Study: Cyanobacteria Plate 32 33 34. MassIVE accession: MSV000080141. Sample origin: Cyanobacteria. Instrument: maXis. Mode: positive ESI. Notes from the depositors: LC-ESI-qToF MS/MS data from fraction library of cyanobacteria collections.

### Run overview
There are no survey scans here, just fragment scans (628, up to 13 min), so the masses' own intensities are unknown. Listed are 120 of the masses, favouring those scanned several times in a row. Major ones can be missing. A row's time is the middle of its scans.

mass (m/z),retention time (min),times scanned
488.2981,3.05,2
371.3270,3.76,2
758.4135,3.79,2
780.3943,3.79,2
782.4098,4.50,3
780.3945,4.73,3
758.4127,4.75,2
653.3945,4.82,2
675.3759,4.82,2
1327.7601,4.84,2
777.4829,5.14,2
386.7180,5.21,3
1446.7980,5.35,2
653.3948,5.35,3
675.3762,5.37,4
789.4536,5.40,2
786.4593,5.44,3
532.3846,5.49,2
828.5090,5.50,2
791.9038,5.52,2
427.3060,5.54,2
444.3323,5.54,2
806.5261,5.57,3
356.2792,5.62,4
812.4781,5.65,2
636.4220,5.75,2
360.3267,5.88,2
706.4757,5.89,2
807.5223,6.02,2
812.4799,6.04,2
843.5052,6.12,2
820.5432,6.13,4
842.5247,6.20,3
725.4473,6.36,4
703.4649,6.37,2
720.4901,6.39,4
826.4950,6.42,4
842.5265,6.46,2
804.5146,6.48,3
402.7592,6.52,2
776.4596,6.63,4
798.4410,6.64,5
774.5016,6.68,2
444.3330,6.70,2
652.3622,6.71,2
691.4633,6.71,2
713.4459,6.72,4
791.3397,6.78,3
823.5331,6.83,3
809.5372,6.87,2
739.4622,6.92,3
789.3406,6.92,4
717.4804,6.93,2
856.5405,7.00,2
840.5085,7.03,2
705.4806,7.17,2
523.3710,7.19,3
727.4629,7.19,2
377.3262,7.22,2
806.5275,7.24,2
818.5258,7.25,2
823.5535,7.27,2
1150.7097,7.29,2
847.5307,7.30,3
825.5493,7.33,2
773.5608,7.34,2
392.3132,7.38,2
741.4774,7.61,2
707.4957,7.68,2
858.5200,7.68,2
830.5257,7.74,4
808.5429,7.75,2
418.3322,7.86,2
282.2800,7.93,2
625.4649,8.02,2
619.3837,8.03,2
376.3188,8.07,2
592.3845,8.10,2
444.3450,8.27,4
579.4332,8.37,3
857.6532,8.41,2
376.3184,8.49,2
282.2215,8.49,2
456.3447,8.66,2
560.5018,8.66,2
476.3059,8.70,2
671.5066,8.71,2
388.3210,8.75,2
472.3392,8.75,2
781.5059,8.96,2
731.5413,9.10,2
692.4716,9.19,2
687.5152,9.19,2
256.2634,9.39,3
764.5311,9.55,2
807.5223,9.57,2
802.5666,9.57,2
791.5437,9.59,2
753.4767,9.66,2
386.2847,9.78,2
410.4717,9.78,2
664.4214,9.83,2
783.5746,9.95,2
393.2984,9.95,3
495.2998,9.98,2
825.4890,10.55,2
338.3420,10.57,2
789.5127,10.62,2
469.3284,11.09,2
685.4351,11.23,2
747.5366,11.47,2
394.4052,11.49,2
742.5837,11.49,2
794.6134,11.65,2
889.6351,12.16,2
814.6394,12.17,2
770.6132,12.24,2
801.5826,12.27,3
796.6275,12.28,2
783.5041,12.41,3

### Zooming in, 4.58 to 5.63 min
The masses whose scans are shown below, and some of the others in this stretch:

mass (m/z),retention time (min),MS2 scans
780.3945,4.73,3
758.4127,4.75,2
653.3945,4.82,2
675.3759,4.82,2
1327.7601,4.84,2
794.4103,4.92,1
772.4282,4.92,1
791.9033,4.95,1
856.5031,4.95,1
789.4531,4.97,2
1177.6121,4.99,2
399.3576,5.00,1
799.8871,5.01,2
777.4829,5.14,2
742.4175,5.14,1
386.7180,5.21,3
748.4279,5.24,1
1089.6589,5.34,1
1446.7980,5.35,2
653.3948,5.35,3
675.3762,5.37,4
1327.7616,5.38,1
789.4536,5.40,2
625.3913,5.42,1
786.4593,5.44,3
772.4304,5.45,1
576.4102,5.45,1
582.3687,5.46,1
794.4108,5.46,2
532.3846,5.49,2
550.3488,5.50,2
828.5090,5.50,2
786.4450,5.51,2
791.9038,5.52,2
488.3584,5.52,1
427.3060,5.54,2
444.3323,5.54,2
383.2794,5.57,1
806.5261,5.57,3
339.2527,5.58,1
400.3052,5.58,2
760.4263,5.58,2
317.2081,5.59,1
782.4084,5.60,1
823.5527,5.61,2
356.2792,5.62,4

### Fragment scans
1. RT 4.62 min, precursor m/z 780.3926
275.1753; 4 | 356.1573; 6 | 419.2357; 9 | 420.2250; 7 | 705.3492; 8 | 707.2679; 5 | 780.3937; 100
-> Best ion formula, uncertain: C42H55N5NaO8+. A better scan would help confirm this. Confidence 0.60.
Fragment ions: 705.3492: C41H50N2NaO7+ (CH5N3O lost) | 780.3937: C42H55N5NaO8+ precursor

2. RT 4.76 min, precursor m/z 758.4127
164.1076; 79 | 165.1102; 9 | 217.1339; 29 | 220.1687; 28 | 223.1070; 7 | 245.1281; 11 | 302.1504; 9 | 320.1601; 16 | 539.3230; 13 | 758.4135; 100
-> By mass alone: 164.1076 C10H14NO+.

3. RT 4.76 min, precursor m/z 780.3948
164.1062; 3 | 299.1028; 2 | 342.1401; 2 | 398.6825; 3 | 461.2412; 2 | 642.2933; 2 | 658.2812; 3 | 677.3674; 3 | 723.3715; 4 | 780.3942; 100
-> Unknown.

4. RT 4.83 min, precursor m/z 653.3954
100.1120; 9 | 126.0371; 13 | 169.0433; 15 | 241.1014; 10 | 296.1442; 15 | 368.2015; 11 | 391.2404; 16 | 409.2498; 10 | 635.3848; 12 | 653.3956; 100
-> Losses from the precursor: H2O to 635.3848. By mass alone: 100.1120 C6H14N+.

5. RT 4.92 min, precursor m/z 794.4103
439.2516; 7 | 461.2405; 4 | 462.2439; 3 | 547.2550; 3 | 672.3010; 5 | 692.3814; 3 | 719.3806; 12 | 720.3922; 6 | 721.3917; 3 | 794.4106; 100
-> C43H57N5NaO8+; most likely C43H57N5O8 as [M+Na]+. No structure assigned. Confidence 0.92. Likely class: Peptidomimetics. This ion alone may not settle the call.

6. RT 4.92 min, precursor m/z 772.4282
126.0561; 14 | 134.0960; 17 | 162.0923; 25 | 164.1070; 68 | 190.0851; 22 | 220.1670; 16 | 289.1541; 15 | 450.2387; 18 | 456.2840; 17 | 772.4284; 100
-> Appears at about the same time as scan 5, and the two masses fit one molecule, C43H57N5O8, as [M+Na]+ there and [M+H]+ here. The ion is then C43H58N5O8+.
Fragment ions: 134.0960: C9H12N+ | 162.0923: C10H12NO+ | 164.1070: C10H14NO+ | 289.1541: C16H21N2O3+ | 450.2387: C26H32N3O4+ | 772.4284: C43H58N5O8+ precursor

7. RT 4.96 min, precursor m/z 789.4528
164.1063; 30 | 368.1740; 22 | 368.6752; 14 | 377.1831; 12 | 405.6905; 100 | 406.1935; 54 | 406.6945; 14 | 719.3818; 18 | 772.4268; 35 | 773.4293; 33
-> Comes out with scan 5, and the two masses fit one molecule, C43H57N5O8, as [M+Na]+ there and [M+NH4]+ here. The ion is then C43H61N6O8+.

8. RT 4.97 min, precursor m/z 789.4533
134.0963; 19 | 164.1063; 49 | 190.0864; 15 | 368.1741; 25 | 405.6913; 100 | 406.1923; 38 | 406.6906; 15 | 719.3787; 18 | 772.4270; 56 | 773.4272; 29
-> Elutes with scan 5, and together they fit one molecule, C43H57N5O8, as [M+Na]+ there and [M+NH4]+ here. That would make the ion C43H61N6O8+.
Fragment ions: 134.0963: C9H12N+ | 164.1063: C10H14NO+ | 190.0864: C11H12NO2+ | 719.3787: C38H51N6O8+ (C5H10 lost) | 772.4270: C43H58N5O8+ (NH3 lost) | 773.4272: C42H57N6O8+ (CH4 lost)

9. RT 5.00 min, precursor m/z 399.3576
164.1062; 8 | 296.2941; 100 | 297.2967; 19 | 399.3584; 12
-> [M+H]+ of C23H46N2O3; probably pendecamaine, CCCCCCCCCCCCCCCC(=O)NCCC[N+](C)(C)CC(=O)[O-] or a near isomer. Confidence 0.76. Likely class: Carboxylic acids and derivatives.
Fragment ions: 164.1062: C10H14NO+ | 296.2941: C19H38NO+ | 399.3584: C23H47N2O3+ precursor

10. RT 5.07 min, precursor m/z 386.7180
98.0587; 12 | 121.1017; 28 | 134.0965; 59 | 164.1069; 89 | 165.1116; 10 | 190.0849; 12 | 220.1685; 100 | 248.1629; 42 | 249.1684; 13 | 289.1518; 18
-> By mass alone: 134.0965 C9H12N+, 121.1017 C9H13+.

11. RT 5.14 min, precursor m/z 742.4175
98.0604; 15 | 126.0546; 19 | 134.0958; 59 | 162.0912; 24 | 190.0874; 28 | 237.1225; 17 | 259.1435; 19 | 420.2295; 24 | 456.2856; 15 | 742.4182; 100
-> C42H56N5O7+; most likely C42H55N5O7 as [M+H]+. No structure assigned. Confidence 0.75. Likely class: Peptidomimetics.
Fragment ions: 98.0604: C5H8NO+ | 126.0546: C6H8NO2+ | 134.0958: C9H12N+ | 162.0912: C10H12NO+ | 190.0874: C11H12NO2+ | 237.1225: C12H17N2O3+ | 259.1435: C15H19N2O2+ | 456.2856: C26H38N3O4+ | 742.4182: C42H56N5O7+ precursor
Chance of each structure for C42H55N5O7 [M+H]+: Cocosamide B, C#CCCCC1OC(=O)CN=C(O)C(Cc2ccccc2)N(C)C(=O)C2CCCN2C(=O)C(Cc2ccccc2)N(C)C(=O)C(C(C)C)N=C(O)C1(C)C, p=0.38 | C#CCCCC1OC(=O)C(C)NC(=O)C(Cc2ccccc2)NC(=O)C2CCCN2C(=O)C(Cc2ccccc2)N(C)C(=O)C(C(C)C)NC(=O)C1(C)C (in silico), p=0.03 | other, p=0.59

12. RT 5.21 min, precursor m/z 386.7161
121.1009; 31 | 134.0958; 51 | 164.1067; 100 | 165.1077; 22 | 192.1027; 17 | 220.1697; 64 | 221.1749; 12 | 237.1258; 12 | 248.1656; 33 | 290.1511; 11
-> By mass alone: 134.0958 C9H12N+, 121.1009 C9H13+.

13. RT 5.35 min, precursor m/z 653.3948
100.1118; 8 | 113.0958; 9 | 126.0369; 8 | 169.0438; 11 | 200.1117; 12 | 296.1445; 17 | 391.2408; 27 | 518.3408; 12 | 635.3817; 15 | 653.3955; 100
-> Losses from the precursor: H2O to 635.3817. By mass alone: 100.1118 C6H14N+. Tentative formulas, best first: C42H51F2N2O2+ 0.36.

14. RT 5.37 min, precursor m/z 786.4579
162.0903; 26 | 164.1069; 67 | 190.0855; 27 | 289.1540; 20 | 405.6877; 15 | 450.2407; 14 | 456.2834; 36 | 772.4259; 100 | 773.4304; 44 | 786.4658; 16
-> Unknown.

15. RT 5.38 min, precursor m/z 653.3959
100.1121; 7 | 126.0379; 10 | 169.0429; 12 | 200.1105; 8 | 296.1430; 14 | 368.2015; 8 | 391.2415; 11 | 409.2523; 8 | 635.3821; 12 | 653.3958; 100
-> Losses from the precursor: H2O to 635.3821. By mass alone: 100.1121 C6H14N+.

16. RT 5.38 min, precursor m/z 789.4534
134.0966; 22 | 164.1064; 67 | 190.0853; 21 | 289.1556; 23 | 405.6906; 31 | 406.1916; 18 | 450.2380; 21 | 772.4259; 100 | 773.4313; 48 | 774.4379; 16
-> Best ion formula, uncertain: C43H61N6O8+. This ion alone may not settle the call. Confidence 0.71.
Fragment ions: 134.0966: C9H12N+ | 164.1064: C10H14NO+ | 190.0853: C11H12NO2+ | 289.1556: C16H21N2O3+ | 450.2380: C26H32N3O4+ | 772.4259: C43H58N5O8+ (NH3 lost)

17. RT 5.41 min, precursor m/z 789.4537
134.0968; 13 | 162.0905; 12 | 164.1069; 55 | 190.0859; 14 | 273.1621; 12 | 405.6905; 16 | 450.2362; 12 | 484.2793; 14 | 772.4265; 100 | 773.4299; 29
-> Best ion formula, uncertain: C43H61N6O8+. This ion alone may not settle the call. Confidence 0.74.
Fragment ions: 134.0968: C9H12N+ | 162.0905: C10H12NO+ | 164.1069: C10H14NO+ | 190.0859: C11H12NO2+ | 273.1621: C21H21+ | 772.4265: C43H58N5O8+ (NH3 lost)

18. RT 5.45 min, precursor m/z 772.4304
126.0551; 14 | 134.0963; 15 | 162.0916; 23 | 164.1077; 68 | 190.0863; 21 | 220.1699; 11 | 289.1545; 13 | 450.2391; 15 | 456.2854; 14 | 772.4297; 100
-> C43H58N5O8+; most likely C43H57N5O8 as [M+H]+. No structure assigned. Confidence 0.99. Likely class: Peptidomimetics.
Fragment ions: 126.0551: C6H8NO2+ | 134.0963: C9H12N+ | 162.0916: C10H12NO+ | 164.1077: C10H14NO+ | 190.0863: C11H12NO2+ | 220.1699: C14H22NO+ | 289.1545: C16H21N2O3+ | 450.2391: C26H32N3O4+ | 456.2854: C26H38N3O4+ | 772.4297: C43H58N5O8+ precursor

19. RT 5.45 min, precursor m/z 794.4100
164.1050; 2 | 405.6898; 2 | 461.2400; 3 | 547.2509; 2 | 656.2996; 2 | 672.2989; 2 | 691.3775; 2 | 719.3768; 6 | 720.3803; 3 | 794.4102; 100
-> Comes out with scan 18, and the two masses fit one molecule, C43H57N5O8, as [M+H]+ there and [M+Na]+ here. The ion is then C43H57N5NaO8+.
Fragment ions: 164.1050: C8H15NNaO+ | 719.3768: C41H52N4NaO6+ (C2H5NO2 lost) | 720.3803: C41H53N4NaO6+•

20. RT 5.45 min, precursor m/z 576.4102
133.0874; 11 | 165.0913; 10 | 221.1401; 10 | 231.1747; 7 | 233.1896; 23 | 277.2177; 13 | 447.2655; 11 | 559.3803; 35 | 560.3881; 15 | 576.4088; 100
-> Composition C30H58NO9+; not identified further. Confidence 1.00. Likely class: Benzene and substituted derivatives.
Fragment ions: 165.0913: C10H13O2+ | 221.1401: C13H19NO2+• | 231.1747: C16H23O+ | 233.1896: C16H25O+ | 277.2177: C18H29O2+ | 559.3803: C30H55O9+ (NH3 lost) | 576.4088: C30H58NO9+ precursor

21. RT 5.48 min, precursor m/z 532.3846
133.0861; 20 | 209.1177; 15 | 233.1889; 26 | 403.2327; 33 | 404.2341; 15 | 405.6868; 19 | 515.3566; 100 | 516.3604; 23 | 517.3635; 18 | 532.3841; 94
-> Likely CC(C)(C)CC(C)(C)c1ccc(OCCOCCOCCOCCOCCOCCOCCO)cc1 (C28H50O8, [M+NH4]+). Confidence 0.71. Likely class: Benzene and substituted derivatives. A better scan would help confirm this.
Fragment ions: 209.1177: C12H17O3+ | 233.1889: C16H25O+ (piece *CCOc1ccc(C(C)(C)CC(C)(C)C)cc1) | 403.2327: C20H35O8+ (piece *c1ccc(OCCOCCOCCOCCOCCOCCOCCO)cc1) | 515.3566: C28H51O8+ (NH3 lost) | 532.3841: C28H54NO8+ precursor
Chance of each structure for C28H50O8 [M+NH4]+: CC(C)(C)CC(C)(C)c1ccc(OCCOCCOCCOCCOCCOCCOCCO)cc1, p=0.71 | CCCCCC(C)(C)c1ccc(OCCOCCOCCOCCOCCOCCOCCO)cc1, p=0.03 | other, p=0.26

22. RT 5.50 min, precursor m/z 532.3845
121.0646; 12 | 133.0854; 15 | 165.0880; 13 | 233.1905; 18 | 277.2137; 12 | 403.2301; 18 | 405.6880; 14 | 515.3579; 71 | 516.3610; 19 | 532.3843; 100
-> Likely CC(C)(C)CC(C)(C)c1ccc(OCCOCCOCCOCCOCCOCCOCCO)cc1 (C28H50O8, [M+NH4]+). Confidence 0.71. Likely class: Benzene and substituted derivatives. A better scan would help confirm this.
Fragment ions: 121.0646: C8H9O+ | 233.1905: C16H25O+ (piece *CCOc1ccc(C(C)(C)CC(C)(C)C)cc1) | 403.2301: C20H35O8+ (piece *c1ccc(OCCOCCOCCOCCOCCOCCOCCO)cc1) | 515.3579: C28H51O8+ (NH3 lost) | 532.3843: C28H54NO8+ precursor
Chance of each structure for C28H50O8 [M+NH4]+: CC(C)(C)CC(C)(C)c1ccc(OCCOCCOCCOCCOCCOCCOCCO)cc1, p=0.71 | CCCCCC(C)(C)c1ccc(OCCOCCOCCOCCOCCOCCOCCO)cc1, p=0.03 | other, p=0.26

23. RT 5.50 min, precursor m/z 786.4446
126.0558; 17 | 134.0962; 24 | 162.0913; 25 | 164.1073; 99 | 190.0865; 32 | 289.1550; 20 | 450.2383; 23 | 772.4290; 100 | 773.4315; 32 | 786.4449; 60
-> [M+H]+ of C44H59N5O8; a weak lead is Dudawalamide B, C#CCCCC1OC(=O)C(C)NC(=O)C(Cc2ccc(OC)cc2)N(C)C(=O)C2CCCN2C(=O)C(Cc2ccccc2)N(C)C(=O)C(C(C)C)NC(=O)C1(C)C or something close to it. Confidence 0.50. Likely class: Peptidomimetics.
Fragment ions: 126.0558: C6H8NO2+ | 134.0962: C9H12N+ | 162.0913: C10H12NO+ | 164.1073: C10H14NO+ | 190.0865: C11H12NO2+ | 289.1550: C16H21N2O3+ | 450.2383: C26H32N3O4+ | 772.4290: C43H58N5O8+ (CH2 lost) | 786.4449: C44H60N5O8+ precursor
Chance of each structure for C44H59N5O8 [M+H]+: Dudawalamide B, C#CCCCC1OC(=O)C(C)NC(=O)C(Cc2ccc(OC)cc2)N(C)C(=O)C2CCCN2C(=O)C(Cc2ccccc2)N(C)C(=O)C(C(C)C)NC(=O)C1(C)C, p=0.10 | other, p=0.90

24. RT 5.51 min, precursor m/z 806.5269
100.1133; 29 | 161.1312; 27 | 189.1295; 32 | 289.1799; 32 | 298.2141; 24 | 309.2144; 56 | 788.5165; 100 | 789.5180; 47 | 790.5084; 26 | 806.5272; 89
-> Losses from the precursor: H2O to 788.5165.

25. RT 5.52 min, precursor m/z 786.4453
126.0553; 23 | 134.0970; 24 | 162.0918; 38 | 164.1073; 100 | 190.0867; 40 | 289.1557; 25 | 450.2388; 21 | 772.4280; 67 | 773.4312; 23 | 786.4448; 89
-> [M+H]+ of C44H59N5O8; a weak lead is Dudawalamide B, C#CCCCC1OC(=O)C(C)NC(=O)C(Cc2ccc(OC)cc2)N(C)C(=O)C2CCCN2C(=O)C(Cc2ccccc2)N(C)C(=O)C(C(C)C)NC(=O)C1(C)C or something close to it. Confidence 0.50. Likely class: Peptidomimetics.
Fragment ions: 126.0553: C6H8NO2+ | 134.0970: C9H12N+ | 162.0918: C10H12NO+ | 164.1073: C10H14NO+ | 190.0867: C11H12NO2+ | 289.1557: C16H21N2O3+ | 450.2388: C26H32N3O4+ | 772.4280: C43H58N5O8+ (CH2 lost) | 786.4448: C44H60N5O8+ precursor
Chance of each structure for C44H59N5O8 [M+H]+: Dudawalamide B, C#CCCCC1OC(=O)C(C)NC(=O)C(Cc2ccc(OC)cc2)N(C)C(=O)C2CCCN2C(=O)C(Cc2ccccc2)N(C)C(=O)C(C(C)C)NC(=O)C1(C)C, p=0.10 | other, p=0.90

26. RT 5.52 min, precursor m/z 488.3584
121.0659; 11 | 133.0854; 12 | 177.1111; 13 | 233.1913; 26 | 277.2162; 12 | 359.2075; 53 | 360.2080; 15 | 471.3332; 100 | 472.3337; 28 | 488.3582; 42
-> Likely CC(C)(C)CC(C)(C)c1ccc(OCCOCCOCCOCCOCCOCCO)cc1 (C26H46O7, [M+NH4]+). Confidence 0.76. Likely class: Benzene and substituted derivatives.
Fragment ions: 233.1913: C16H25O+ (piece *CCOc1ccc(C(C)(C)CC(C)(C)C)cc1) | 359.2075: C18H31O7+ (piece *c1ccc(OCCOCCOCCOCCOCCOCCO)cc1) | 471.3332: C26H47O7+ (NH3 lost) | 488.3582: C26H50NO7+ precursor
Chance of each structure for C26H46O7 [M+NH4]+: CC(C)(C)CC(C)(C)c1ccc(OCCOCCOCCOCCOCCOCCO)cc1, p=0.76 | other, p=0.24

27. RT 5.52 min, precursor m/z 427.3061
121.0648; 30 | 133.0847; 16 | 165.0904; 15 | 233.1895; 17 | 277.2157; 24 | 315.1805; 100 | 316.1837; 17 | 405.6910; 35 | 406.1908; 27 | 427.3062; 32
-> [M+H]+ of C24H42O6; best candidate, uncertain: CC(C)(C)CC(C)(C)c1ccc(OCCOCCOCCOCCOCCO)cc1. Confidence 0.70. Likely class: Benzene and substituted derivatives.
Fragment ions: 121.0648: C8H9O+ | 165.0904: C10H13O2+ | 233.1895: C16H25O+ | 277.2157: C18H29O2+ | 315.1805: C16H27O6+ | 427.3062: C24H43O6+ precursor
Chance of each structure for C24H42O6 [M+H]+: CC(C)(C)CC(C)(C)c1ccc(OCCOCCOCCOCCOCCO)cc1, p=0.70 | other, p=0.30

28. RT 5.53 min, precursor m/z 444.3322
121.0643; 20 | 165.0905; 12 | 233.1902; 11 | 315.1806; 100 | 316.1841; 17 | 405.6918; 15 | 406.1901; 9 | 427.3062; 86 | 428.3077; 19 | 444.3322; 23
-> Elutes with scan 27, and together they fit one molecule, C24H42O6, as [M+H]+ there and [M+NH4]+ here. Likely CC(C)(C)CC(C)(C)c1ccc(OCCOCCOCCOCCOCCO)cc1 (C24H42O6, [M+NH4]+). Confidence 0.74. Likely class: Benzene and substituted derivatives.
Fragment ions: 121.0643: C8H9O+ | 165.0905: C10H13O2+ | 233.1902: C16H25O+ (piece *CCOc1ccc(C(C)(C)CC(C)(C)C)cc1) | 315.1806: C16H27O6+ (piece *c1ccc(OCCOCCOCCOCCOCCO)cc1) | 427.3062: C24H43O6+ (NH3 lost) | 444.3322: C24H46NO6+ precursor
Chance of each structure for C24H42O6 [M+NH4]+: CC(C)(C)CC(C)(C)c1ccc(OCCOCCOCCOCCOCCO)cc1, p=0.74 | CCCCCC(C)(C)c1ccc(OCCOCCOCCOCCOCCO)cc1, p=0.05 | other, p=0.21

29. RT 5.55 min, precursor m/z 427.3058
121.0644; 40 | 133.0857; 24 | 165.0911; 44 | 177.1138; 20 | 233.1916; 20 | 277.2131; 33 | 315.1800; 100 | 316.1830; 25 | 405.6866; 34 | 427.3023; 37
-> Elutes with scan 28, and the two masses fit one molecule, C24H42O6, as [M+NH4]+ there and [M+H]+ here. So this ion is probably C24H43O6+.
Fragment ions: 121.0644: C8H9O+ | 165.0911: C10H13O2+ | 315.1800: C16H27O6+ | 427.3023: C24H43O6+ precursor
Chance of each structure for C24H42O6 [M+H]+: CCCCC(CCC)OCCOCCOCCOCCOCCOc1ccccc1, p=0.19 | CC(C)(C)CC(C)(C)c1ccc(OCCOCCOCCOCCOCCO)cc1, p=0.08 | CCCCCCCCc1ccc(OCCOCCOCCOCCOCCO)cc1, p=0.04 | CCCCCCCCOCCOCCOCCOCCOCCOc1ccccc1, p=0.04 | CCCCCC(C)(C)c1ccc(OCCOCCOCCOCCOCCO)cc1, p=0.03 | other, p=0.62

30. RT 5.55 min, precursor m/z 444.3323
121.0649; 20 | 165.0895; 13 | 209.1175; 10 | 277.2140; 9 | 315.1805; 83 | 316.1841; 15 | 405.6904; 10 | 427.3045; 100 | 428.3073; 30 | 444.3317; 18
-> Appears at about the same time as scan 27, and together they fit one molecule, C24H42O6, as [M+H]+ there and [M+NH4]+ here. Likely CC(C)(C)CC(C)(C)c1ccc(OCCOCCOCCOCCOCCO)cc1 (C24H42O6, [M+NH4]+). Confidence 0.74. Likely class: Benzene and substituted derivatives.
Fragment ions: 121.0649: C8H9O+ | 209.1175: C12H17O3+ | 315.1805: C16H27O6+ (piece *c1ccc(OCCOCCOCCOCCOCCO)cc1) | 427.3045: C24H43O6+ (NH3 lost) | 444.3317: C24H46NO6+ precursor
Chance of each structure for C24H42O6 [M+NH4]+: CC(C)(C)CC(C)(C)c1ccc(OCCOCCOCCOCCOCCO)cc1, p=0.74 | CCCCCC(C)(C)c1ccc(OCCOCCOCCOCCOCCO)cc1, p=0.05 | other, p=0.21

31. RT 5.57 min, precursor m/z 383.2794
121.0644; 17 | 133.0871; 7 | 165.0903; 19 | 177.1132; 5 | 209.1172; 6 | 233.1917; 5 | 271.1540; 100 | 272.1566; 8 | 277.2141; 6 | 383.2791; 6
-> [M+H]+ of C22H38O5; best candidate, uncertain: Triton X-45(n=4), CC(C)(C)CC(C)(C)c1ccc(OCCOCCOCCOCCO)cc1. Confidence 0.69. Likely class: Benzene and substituted derivatives.
Fragment ions: 121.0644: C8H9O+ | 165.0903: C10H13O2+ | 209.1172: C12H17O3+ | 271.1540: C14H23O5+ | 383.2791: C22H39O5+ precursor
Chance of each structure for C22H38O5 [M+H]+: Triton X-45(n=4), CC(C)(C)CC(C)(C)c1ccc(OCCOCCOCCOCCO)cc1, p=0.69 | CCCCCC(C)(C)c1ccc(OCCOCCOCCOCCO)cc1, p=0.04 | other, p=0.27

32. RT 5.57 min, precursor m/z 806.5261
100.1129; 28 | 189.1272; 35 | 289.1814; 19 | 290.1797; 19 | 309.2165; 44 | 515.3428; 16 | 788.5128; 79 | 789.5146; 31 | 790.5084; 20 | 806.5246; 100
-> Losses from the precursor: H2O to 788.5128. By mass alone: 100.1129 C6H14N+.

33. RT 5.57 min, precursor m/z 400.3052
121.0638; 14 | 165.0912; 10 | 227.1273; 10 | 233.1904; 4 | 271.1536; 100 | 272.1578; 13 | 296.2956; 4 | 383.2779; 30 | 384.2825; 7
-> Comes out with scan 31, and the two masses fit one molecule, C22H38O5, as [M+H]+ there and [M+NH4]+ here. [M+NH4]+ of C22H38O5; best candidate, uncertain: Triton X-45(n=4), CC(C)(C)CC(C)(C)c1ccc(OCCOCCOCCOCCO)cc1. Confidence 0.67. Likely class: Benzene and substituted derivatives.
Fragment ions: 121.0638: C8H9O+ | 165.0912: C10H13O2+ | 227.1273: C12H19O4+ | 271.1536: C14H23O5+ | 296.2956: C19H38NO+ | 383.2779: C22H39O5+ (NH3 lost)
Chance of each structure for C22H38O5 [M+NH4]+: Triton X-45(n=4), CC(C)(C)CC(C)(C)c1ccc(OCCOCCOCCOCCO)cc1, p=0.67 | CCCCCC(C)(C)c1ccc(OCCOCCOCCOCCO)cc1, p=0.03 | other, p=0.30

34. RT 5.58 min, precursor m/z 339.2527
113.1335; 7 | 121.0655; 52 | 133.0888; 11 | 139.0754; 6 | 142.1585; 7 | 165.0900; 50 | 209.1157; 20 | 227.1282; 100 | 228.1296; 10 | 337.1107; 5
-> [M+H]+ of C20H34O4; best candidate, uncertain: CC(C)(C)CC(C)(C)c1ccc(OCCOCCOCCO)cc1. Confidence 0.67.
Fragment ions: 113.1335: C8H17+ | 121.0655: C8H9O+ | 139.0754: C8H11O2+ | 165.0900: C10H13O2+ | 209.1157: C12H17O3+ | 227.1282: C12H19O4+
Chance of each structure for C20H34O4 [M+H]+: CC(C)(C)CC(C)(C)c1ccc(OCCOCCOCCO)cc1, p=0.67 | CCCCCC(C)(C)c1ccc(OCCOCCOCCO)cc1, p=0.03 | other, p=0.30

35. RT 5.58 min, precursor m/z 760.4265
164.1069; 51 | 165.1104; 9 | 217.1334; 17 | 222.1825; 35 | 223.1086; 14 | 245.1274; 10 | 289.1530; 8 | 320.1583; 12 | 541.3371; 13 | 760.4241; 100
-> Unassigned.

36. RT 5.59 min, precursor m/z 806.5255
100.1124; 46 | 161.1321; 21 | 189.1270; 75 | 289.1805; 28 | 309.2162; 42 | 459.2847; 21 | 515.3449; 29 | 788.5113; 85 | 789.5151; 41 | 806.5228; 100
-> Losses from the precursor: H2O to 788.5113. By mass alone: 161.1321 C12H17+, 100.1124 C6H14N+.

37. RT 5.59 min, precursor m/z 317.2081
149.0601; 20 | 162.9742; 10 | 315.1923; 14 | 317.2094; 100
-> Best ion formula, uncertain: C18H30NaO3+. A better scan would help confirm this.

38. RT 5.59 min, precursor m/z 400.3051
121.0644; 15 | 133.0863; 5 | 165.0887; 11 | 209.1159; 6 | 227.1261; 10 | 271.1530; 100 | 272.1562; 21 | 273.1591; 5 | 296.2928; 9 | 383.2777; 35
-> Elutes with scan 31, and together they fit one molecule, C22H38O5, as [M+H]+ there and [M+NH4]+ here. [M+NH4]+ of C22H38O5; best candidate, uncertain: Triton X-45(n=4), CC(C)(C)CC(C)(C)c1ccc(OCCOCCOCCOCCO)cc1. Confidence 0.67. Likely class: Benzene and substituted derivatives.
Fragment ions: 121.0644: C8H9O+ | 209.1159: C12H17O3+ | 227.1261: C12H19O4+ | 271.1530: C14H23O5+ | 296.2928: C19H38NO+ | 383.2777: C22H39O5+ (NH3 lost)
Chance of each structure for C22H38O5 [M+NH4]+: Triton X-45(n=4), CC(C)(C)CC(C)(C)c1ccc(OCCOCCOCCOCCO)cc1, p=0.67 | CCCCCC(C)(C)c1ccc(OCCOCCOCCOCCO)cc1, p=0.03 | other, p=0.30

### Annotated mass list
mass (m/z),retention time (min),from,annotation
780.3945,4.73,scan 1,tentatively C42H55N5NaO8+
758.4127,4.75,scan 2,unlabelled
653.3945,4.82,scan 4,unlabelled
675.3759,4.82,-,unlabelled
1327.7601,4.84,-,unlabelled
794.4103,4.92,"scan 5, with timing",probably [M+Na]+ of the molecule that gives 772.4282 (C43H57N5O8)
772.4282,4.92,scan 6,probably C43H57N5O8 [M+H]+
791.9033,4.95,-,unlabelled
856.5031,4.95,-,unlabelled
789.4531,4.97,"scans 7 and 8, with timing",probably [M+NH4]+ of the molecule that gives 772.4282 (C43H57N5O8)
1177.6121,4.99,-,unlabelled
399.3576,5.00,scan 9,"likely pendecamaine or an isomer, C23H46N2O3 [M+H]+, usually a lab contaminant"
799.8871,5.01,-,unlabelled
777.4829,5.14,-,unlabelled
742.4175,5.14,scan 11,probably C42H55N5O7 [M+H]+
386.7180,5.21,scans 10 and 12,unlabelled
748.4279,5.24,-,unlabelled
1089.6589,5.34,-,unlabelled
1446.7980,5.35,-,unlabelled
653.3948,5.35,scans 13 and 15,unlabelled
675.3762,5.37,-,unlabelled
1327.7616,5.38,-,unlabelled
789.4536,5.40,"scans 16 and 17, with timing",probably [M+NH4]+ of the molecule that gives 772.4304 (C43H57N5O8)
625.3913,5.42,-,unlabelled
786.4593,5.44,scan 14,unlabelled
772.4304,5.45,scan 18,probably C43H57N5O8 [M+H]+
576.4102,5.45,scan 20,"C30H58NO9+, in a PEG-type series, so probably a contaminant"
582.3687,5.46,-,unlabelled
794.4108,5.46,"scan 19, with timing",probably [M+Na]+ of the molecule that gives 772.4304 (C43H57N5O8)
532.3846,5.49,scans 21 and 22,"likely CC(C)(C)CC(C)(C)c1ccc(OCCOCCOCCOCCOCCOCCOCCO)cc1, C28H50O8 [M+NH4]+, usually a lab contaminant"
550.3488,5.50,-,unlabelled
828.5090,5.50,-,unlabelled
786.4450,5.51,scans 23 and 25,"tentatively Dudawalamide B or an isomer, C44H59N5O8 [M+H]+"
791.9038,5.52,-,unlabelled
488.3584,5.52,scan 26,"likely CC(C)(C)CC(C)(C)c1ccc(OCCOCCOCCOCCOCCOCCO)cc1, C26H46O7 [M+NH4]+, usually a lab contaminant"
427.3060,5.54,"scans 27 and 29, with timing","probably [M+H]+ of the molecule that gives 444.3323 (likely CC(C)(C)CC(C)(C)c1ccc(OCCOCCOCCOCCOCCO)cc1), usually a lab contaminant"
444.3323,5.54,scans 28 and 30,"likely CC(C)(C)CC(C)(C)c1ccc(OCCOCCOCCOCCOCCO)cc1, C24H42O6 [M+NH4]+, usually a lab contaminant"
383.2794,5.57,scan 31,"tentatively Triton X-45(n=4), C22H38O5 [M+H]+, usually a lab contaminant"
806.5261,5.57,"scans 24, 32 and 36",unlabelled
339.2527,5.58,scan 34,"tentatively CC(C)(C)CC(C)(C)c1ccc(OCCOCCOCCO)cc1, C20H34O4 [M+H]+, usually a lab contaminant"
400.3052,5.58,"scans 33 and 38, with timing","probably [M+NH4]+ of the molecule that gives 383.2794 (tentatively Triton X-45(n=4)), usually a lab contaminant"
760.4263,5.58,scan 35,unlabelled
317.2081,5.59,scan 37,tentatively C18H30NaO3+
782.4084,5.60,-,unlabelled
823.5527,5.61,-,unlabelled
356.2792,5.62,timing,"probably [M+NH4]+ of the molecule that gives 339.2527 (tentatively CC(C)(C)CC(C)(C)c1ccc(OCCOCCOCCO)cc1), usually a lab contaminant"

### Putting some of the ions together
- At 4.92 min, 3 masses probably come from one molecule, C43H57N5O8: 772.4282 [M+H]+, 794.4103 [M+Na]+ and 789.4531 [M+NH4]+.
- At 5.45 min, 3 masses probably come from one molecule, C43H57N5O8: 772.4304 [M+H]+, 794.4108 [M+Na]+ and 789.4536 [M+NH4]+.
- At 5.54 min, 2 masses probably come from one molecule, likely CC(C)(C)CC(C)(C)c1ccc(OCCOCCOCCOCCOCCO)cc1 (C24H42O6), usually a lab contaminant: 444.3323 [M+NH4]+ and 427.3060 [M+H]+.
- At 5.57 min, 2 masses probably come from one molecule, tentatively Triton X-45(n=4) (C22H38O5), usually a lab contaminant: 383.2794 [M+H]+ and 400.3052 [M+NH4]+.
- At 5.58 min, 2 masses probably come from one molecule, tentatively CC(C)(C)CC(C)(C)c1ccc(OCCOCCOCCO)cc1 (C20H34O4), usually a lab contaminant: 339.2527 [M+H]+ and 356.2792 [M+NH4]+.